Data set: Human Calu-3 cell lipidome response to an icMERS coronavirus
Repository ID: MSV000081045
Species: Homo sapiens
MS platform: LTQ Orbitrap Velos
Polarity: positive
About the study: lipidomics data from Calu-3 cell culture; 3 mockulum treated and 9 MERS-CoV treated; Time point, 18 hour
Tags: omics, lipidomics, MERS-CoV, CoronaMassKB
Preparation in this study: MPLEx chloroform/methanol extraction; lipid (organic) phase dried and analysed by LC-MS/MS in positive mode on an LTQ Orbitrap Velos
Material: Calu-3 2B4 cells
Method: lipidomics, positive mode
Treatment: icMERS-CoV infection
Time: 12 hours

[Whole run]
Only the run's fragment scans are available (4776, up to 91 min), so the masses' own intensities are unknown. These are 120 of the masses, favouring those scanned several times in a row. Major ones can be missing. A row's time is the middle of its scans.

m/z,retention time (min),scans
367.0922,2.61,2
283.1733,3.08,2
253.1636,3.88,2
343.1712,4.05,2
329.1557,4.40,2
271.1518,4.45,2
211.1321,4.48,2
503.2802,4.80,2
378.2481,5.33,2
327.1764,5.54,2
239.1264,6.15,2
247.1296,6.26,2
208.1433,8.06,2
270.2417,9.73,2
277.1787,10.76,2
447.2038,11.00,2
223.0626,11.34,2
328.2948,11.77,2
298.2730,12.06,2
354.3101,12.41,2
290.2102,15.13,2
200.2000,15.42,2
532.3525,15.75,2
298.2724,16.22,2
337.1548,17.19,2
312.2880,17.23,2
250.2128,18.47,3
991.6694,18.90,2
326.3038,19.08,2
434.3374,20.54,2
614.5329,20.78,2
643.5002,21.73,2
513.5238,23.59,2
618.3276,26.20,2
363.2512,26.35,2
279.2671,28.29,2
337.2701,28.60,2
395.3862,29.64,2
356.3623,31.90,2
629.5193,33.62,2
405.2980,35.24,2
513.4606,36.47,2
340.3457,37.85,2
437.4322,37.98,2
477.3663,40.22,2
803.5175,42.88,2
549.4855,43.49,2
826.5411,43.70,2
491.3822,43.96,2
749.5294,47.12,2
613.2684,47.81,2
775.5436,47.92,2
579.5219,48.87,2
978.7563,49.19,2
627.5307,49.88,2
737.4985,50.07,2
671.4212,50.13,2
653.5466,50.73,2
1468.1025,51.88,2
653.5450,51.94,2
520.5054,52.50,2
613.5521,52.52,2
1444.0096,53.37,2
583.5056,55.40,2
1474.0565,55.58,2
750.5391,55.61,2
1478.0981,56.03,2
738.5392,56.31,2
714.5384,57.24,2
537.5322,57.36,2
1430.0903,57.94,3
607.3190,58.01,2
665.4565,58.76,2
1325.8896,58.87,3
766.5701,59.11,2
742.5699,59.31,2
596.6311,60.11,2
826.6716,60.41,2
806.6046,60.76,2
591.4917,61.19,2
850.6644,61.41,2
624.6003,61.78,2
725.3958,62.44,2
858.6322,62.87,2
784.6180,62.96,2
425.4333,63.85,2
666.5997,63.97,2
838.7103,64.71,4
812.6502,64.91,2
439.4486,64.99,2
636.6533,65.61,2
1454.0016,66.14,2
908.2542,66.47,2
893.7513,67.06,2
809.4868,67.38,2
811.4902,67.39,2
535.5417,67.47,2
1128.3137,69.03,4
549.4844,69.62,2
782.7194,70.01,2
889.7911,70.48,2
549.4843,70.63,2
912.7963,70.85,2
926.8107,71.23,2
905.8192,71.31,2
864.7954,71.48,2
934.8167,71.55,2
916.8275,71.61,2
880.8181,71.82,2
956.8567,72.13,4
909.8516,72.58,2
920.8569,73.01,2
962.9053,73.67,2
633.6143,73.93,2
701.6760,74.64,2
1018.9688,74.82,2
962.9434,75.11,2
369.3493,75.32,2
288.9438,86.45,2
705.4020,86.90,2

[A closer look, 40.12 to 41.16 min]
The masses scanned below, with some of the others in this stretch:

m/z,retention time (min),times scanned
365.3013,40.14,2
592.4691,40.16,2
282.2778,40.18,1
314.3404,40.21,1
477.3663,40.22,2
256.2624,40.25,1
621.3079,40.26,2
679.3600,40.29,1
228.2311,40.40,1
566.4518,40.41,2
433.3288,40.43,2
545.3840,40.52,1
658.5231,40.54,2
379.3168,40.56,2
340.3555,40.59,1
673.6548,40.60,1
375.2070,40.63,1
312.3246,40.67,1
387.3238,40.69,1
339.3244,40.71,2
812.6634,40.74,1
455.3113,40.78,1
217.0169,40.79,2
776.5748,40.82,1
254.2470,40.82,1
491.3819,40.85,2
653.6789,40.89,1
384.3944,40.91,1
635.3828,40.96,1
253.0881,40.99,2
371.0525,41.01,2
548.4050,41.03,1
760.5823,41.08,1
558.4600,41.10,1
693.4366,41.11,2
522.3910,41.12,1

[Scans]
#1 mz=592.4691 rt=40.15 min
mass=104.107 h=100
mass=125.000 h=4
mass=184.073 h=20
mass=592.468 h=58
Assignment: Lipid LPC O-24:1 (C32H66NO6P, [M+H]+); chains and positions are not fixed. Estimated probability 0.94.
Assigned peaks:
  104.107: C5H14NO+
  184.073: C5H15NO4P+
  592.468: C32H67NO6P+ (precursor)

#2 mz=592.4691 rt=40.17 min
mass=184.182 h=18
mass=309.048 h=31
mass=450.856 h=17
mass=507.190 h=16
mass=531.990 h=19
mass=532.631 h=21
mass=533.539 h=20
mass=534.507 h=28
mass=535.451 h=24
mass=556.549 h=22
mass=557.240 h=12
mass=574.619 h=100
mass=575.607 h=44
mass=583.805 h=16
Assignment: Composition C32H67NO6P+; not identified further. A better scan would help confirm this.

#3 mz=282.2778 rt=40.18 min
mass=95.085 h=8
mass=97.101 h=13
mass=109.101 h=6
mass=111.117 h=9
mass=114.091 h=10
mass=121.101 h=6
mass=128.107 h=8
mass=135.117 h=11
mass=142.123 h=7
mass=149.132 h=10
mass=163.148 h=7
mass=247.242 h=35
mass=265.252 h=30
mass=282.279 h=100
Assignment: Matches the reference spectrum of FA 18:1 amide: C18H35NO, ion [M+H]+. Double-bond position and branching are not determined. Compound class: fatty acid amide.
Assigned peaks:
  95.085: C7H11+
  97.101: C7H13+
  109.101: C8H13+
  111.117: C8H15+
  114.091: C6H12NO+
  121.101: C9H13+
  128.107: C7H14NO+
  135.117: C10H15+
  142.123: C8H16NO+
  149.132: C11H17+
  247.242: C18H31+ (H2O + NH3 lost)
  265.252: C18H33O+ (NH3 lost)
  282.279: C18H36NO+ (precursor)

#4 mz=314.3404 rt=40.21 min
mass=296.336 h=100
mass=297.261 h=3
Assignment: Ion formula probably C20H44NO+. A better scan would help confirm this. Much of the strong signal is not assigned to this ion.

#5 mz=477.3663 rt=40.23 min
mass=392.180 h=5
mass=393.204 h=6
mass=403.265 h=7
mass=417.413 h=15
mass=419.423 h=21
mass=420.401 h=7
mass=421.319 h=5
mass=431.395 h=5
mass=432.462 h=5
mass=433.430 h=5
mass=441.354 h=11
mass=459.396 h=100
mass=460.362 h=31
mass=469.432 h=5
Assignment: Ion formula probably C28H49N2O4+. A better scan would help confirm this.

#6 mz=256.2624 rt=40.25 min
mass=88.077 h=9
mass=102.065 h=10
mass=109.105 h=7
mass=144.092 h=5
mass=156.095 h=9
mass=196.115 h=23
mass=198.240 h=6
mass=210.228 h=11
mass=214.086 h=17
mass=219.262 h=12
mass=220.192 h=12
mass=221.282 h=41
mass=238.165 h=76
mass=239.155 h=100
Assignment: Ion formula probably C16H34NO+. Much of the strong signal is not assigned to this ion.

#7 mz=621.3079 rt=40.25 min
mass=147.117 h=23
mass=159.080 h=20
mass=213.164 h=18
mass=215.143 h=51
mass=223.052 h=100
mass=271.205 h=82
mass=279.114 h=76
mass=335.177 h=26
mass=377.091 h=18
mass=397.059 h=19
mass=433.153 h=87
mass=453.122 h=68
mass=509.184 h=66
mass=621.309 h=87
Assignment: C33H51O7P2+; most likely C33H50O7P2 as [M+H]+. No structure assigned. Estimated probability 0.96. Class: Benzene and substituted derivatives.
Assigned peaks:
  147.117: C11H15+
  159.080: C11H11O+
  213.164: C16H21+
  215.143: C15H19O+
  223.052: C11H12O3P+
  271.205: C19H27O+
  279.114: C15H20O3P+
  335.177: C19H28O3P+
  377.091: C15H23O7P2+
  397.059: C17H19O7P2+
  433.153: C19H31O7P2+
  453.122: C21H27O7P2+
  509.184: C25H35O7P2+
  621.309: C33H51O7P2+ (precursor)

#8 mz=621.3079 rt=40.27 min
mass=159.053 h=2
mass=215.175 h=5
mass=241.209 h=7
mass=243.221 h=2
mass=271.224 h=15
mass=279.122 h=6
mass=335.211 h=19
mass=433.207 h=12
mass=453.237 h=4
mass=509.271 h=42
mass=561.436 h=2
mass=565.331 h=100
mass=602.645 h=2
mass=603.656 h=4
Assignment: Composition C33H51O7P2+; not identified further. A better scan would help confirm this.

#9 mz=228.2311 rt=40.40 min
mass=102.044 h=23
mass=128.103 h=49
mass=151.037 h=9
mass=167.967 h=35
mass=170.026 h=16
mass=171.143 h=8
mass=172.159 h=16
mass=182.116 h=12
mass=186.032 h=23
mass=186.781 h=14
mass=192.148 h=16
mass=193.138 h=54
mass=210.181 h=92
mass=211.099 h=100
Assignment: Ion formula probably C14H30NO+. Much of the strong signal is not assigned to this ion.

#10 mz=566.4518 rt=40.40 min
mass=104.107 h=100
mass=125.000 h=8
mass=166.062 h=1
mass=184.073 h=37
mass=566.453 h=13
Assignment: Composition C30H65NO6P+; not identified further. Estimated probability 1.00.
Assigned peaks:
  104.107: C5H14NO+
  125.000: C2H6O4P+
  184.073: C5H15NO4P+
  566.453: C30H65NO6P+ (precursor)

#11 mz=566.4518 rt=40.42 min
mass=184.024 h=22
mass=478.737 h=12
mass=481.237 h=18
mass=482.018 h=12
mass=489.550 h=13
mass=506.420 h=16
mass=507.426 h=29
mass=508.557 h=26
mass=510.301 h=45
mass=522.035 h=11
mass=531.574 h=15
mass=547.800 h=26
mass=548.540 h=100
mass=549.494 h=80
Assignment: Composition C30H65NO6P+; not identified further. A better scan would help confirm this. Much of the strong signal is not assigned to this ion.

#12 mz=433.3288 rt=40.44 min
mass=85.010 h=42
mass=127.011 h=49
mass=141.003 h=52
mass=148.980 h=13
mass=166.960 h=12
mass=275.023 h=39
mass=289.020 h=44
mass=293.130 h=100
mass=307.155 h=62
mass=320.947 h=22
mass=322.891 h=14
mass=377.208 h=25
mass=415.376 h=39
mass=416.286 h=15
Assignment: Ion formula probably C27H45O4+. A better scan would help confirm this. Much of the strong signal is not assigned to this ion.

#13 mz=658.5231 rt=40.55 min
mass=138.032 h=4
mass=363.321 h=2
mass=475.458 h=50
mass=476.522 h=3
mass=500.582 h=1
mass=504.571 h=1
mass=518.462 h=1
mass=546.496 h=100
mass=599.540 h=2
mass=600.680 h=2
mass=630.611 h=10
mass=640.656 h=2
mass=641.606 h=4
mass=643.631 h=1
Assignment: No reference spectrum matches. No confident formula.

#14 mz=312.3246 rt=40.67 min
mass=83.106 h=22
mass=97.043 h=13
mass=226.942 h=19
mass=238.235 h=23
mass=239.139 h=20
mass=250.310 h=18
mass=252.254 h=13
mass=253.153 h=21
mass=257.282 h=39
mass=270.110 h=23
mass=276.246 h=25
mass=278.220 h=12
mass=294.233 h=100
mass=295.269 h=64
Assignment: Ion formula probably C20H42NO+.

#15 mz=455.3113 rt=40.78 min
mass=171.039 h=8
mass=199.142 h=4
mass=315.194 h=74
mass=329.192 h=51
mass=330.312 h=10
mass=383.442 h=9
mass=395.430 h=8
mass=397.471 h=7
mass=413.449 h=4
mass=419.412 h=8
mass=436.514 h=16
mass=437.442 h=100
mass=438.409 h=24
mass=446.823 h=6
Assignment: Ion formula probably C27H44NaO4+. A better scan would help confirm this.

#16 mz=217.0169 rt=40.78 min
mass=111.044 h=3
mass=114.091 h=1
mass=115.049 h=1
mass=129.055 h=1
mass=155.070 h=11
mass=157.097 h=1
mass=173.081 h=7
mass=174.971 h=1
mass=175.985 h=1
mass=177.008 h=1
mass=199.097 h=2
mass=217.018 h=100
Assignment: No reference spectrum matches. No confident formula. Fragments with one fitting formula: 111.044 C6H7O2+.

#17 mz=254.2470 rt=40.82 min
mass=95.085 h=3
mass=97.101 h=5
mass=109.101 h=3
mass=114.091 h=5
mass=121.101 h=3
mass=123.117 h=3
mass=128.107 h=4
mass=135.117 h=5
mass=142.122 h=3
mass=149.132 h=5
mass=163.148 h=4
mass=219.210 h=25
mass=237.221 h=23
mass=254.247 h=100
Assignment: C16H32NO+; most likely C16H31NO as [M+H]+. No structure assigned. Estimated probability 0.91. Class: Fatty Acyls.
Assigned peaks:
  95.085: C7H11+
  97.101: C7H13+
  109.101: C8H13+
  114.091: C6H12NO+
  121.101: C9H13+
  123.117: C9H15+
  128.107: C7H14NO+
  135.117: C10H15+
  142.122: C8H16NO+
  219.210: C16H27+ (H2O + NH3 lost)
  237.221: C16H29O+ (NH3 lost)
  254.247: C16H32NO+ (precursor)

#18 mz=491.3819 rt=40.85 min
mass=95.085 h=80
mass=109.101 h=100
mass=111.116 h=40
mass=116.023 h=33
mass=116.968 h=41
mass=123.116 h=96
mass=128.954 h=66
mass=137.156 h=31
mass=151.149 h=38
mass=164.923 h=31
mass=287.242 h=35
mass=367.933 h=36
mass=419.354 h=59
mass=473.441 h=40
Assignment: Ion formula probably C29H51N2O4+.

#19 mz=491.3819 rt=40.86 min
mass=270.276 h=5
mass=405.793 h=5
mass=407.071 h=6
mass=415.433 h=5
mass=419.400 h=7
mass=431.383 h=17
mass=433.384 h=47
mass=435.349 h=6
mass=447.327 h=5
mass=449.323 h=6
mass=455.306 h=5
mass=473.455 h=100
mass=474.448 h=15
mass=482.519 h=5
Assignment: Ion formula probably C29H51N2O4+. A better scan would help confirm this.

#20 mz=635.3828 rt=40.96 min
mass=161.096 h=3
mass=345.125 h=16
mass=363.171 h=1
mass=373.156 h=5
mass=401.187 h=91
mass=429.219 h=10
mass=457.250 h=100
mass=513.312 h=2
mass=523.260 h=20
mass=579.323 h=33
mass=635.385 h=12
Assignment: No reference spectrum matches. Candidate ion formulas, none certain: C39H56O5P+ 0.47. Neutral losses: C4H8 to 579.323.

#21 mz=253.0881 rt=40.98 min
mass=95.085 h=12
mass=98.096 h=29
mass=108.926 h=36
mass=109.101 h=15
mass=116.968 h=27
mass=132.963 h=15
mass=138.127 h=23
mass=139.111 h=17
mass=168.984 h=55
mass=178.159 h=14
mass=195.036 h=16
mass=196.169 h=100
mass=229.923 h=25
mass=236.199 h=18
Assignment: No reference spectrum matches. No confident formula. Fragments with one fitting formula: 139.111 C9H15O+, 109.101 C8H13+, 95.085 C7H11+.

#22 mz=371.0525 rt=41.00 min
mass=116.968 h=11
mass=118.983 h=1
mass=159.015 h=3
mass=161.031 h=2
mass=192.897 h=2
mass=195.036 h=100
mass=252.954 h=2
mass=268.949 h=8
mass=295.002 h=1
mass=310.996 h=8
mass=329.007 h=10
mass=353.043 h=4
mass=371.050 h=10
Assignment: Reads as metal adduct ion. Estimated probability 0.78.

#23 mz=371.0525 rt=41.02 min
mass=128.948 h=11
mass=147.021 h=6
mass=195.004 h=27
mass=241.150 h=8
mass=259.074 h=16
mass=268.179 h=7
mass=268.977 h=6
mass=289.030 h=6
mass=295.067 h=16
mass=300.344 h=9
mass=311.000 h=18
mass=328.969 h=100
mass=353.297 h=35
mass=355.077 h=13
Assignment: Reads as metal adduct ion. A better scan would help confirm this. Estimated probability 0.76.

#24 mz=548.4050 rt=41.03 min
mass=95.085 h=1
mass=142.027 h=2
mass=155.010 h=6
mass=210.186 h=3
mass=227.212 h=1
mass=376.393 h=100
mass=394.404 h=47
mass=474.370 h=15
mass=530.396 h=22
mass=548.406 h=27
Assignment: Likely the lipid LPE O-24:2 (C29H58NO6P, [M+H]+). A better scan would help confirm this. Estimated probability 0.73.
Assigned peaks:
  155.010: C3H8O5P+
  376.393: C26H50N+
  394.404: C26H52NO+
  474.370: C26H53NO4P+ (C3H6O2 lost)
  530.396: C29H57NO5P+ (H2O lost)
  548.406: C29H59NO6P+ (precursor)

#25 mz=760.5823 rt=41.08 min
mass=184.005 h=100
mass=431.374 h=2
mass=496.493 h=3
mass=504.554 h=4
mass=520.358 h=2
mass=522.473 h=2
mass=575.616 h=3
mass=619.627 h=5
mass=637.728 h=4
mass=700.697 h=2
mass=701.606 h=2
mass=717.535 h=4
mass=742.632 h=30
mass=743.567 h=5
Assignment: Composition C42H83NO8P+; not identified further. A better scan would help confirm this.

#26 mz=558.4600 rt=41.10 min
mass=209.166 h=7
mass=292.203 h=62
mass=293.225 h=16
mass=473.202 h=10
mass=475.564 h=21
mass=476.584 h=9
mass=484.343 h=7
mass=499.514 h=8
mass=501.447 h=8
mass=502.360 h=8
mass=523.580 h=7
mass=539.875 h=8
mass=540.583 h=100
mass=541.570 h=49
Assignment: Composition C34H60N3O3+; not identified further. A better scan would help confirm this.

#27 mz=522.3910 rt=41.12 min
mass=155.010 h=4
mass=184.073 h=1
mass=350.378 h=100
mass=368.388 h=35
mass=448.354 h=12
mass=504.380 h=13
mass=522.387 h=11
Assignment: Tentatively the lipid LPE O-22:1 (C27H56NO6P, [M+H]+). Estimated probability 0.91.
Assigned peaks:
  155.010: C3H8O5P+
  350.378: C24H48N+
  368.388: C24H50NO+
  448.354: C24H51NO4P+ (C3H6O2 lost)
  504.380: C27H55NO5P+ (H2O lost)
  522.387: C27H57NO6P+ (precursor)

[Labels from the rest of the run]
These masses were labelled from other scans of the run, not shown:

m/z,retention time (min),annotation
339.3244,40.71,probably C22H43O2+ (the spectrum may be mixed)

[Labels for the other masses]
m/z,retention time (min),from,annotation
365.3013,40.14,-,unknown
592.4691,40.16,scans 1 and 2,"LPC O-24:1, C32H66NO6P [M+H]+"
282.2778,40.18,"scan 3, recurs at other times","putatively FA 18:1 amide, C18H35NO [M+H]+, usually a lab contaminant (perhaps background, or a peak's tail)"
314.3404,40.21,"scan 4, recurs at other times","tentatively C20H44NO+ (the spectrum may be mixed) (perhaps background, or a peak's tail)"
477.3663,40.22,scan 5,tentatively C28H49N2O4+
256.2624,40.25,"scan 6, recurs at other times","tentatively C16H34NO+ (the spectrum may be mixed) (perhaps background, or a peak's tail)"
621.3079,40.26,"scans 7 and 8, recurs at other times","probably C33H50O7P2 [M+H]+ (perhaps background, or a peak's tail)"
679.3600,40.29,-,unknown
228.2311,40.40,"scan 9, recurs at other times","tentatively C14H30NO+ (the spectrum may be mixed) (perhaps background, or a peak's tail)"
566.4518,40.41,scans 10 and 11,C30H65NO6P+
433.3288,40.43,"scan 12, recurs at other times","tentatively C27H45O4+ (the spectrum may be mixed) (perhaps background, or a peak's tail)"
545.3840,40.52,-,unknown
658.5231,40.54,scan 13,unknown
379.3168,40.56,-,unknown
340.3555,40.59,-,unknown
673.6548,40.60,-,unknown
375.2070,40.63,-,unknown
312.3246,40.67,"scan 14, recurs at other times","tentatively C20H42NO+ (perhaps background, or a peak's tail)"
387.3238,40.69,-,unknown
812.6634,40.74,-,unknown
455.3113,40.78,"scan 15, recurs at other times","tentatively C27H44NaO4+ (perhaps background, or a peak's tail)"
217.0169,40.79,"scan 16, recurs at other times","unknown (perhaps background, or a peak's tail)"
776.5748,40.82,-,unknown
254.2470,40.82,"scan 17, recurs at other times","probably C16H31NO [M+H]+ (perhaps background, or a peak's tail)"
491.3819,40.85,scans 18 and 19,tentatively C29H51N2O4+
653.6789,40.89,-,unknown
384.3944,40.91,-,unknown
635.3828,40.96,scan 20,unknown
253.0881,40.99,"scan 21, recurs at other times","unknown (perhaps background, or a peak's tail)"
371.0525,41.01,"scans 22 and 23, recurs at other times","probably a metal adduct ion (perhaps background, or a peak's tail)"
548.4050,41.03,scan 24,"likely LPE O-24:2, C29H58NO6P [M+H]+"
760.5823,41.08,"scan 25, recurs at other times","probably C42H83NO8P+ (perhaps background, or a peak's tail)"
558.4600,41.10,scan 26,probably C34H60N3O3+
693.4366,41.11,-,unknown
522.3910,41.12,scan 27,"tentatively LPE O-22:1, C27H56NO6P [M+H]+"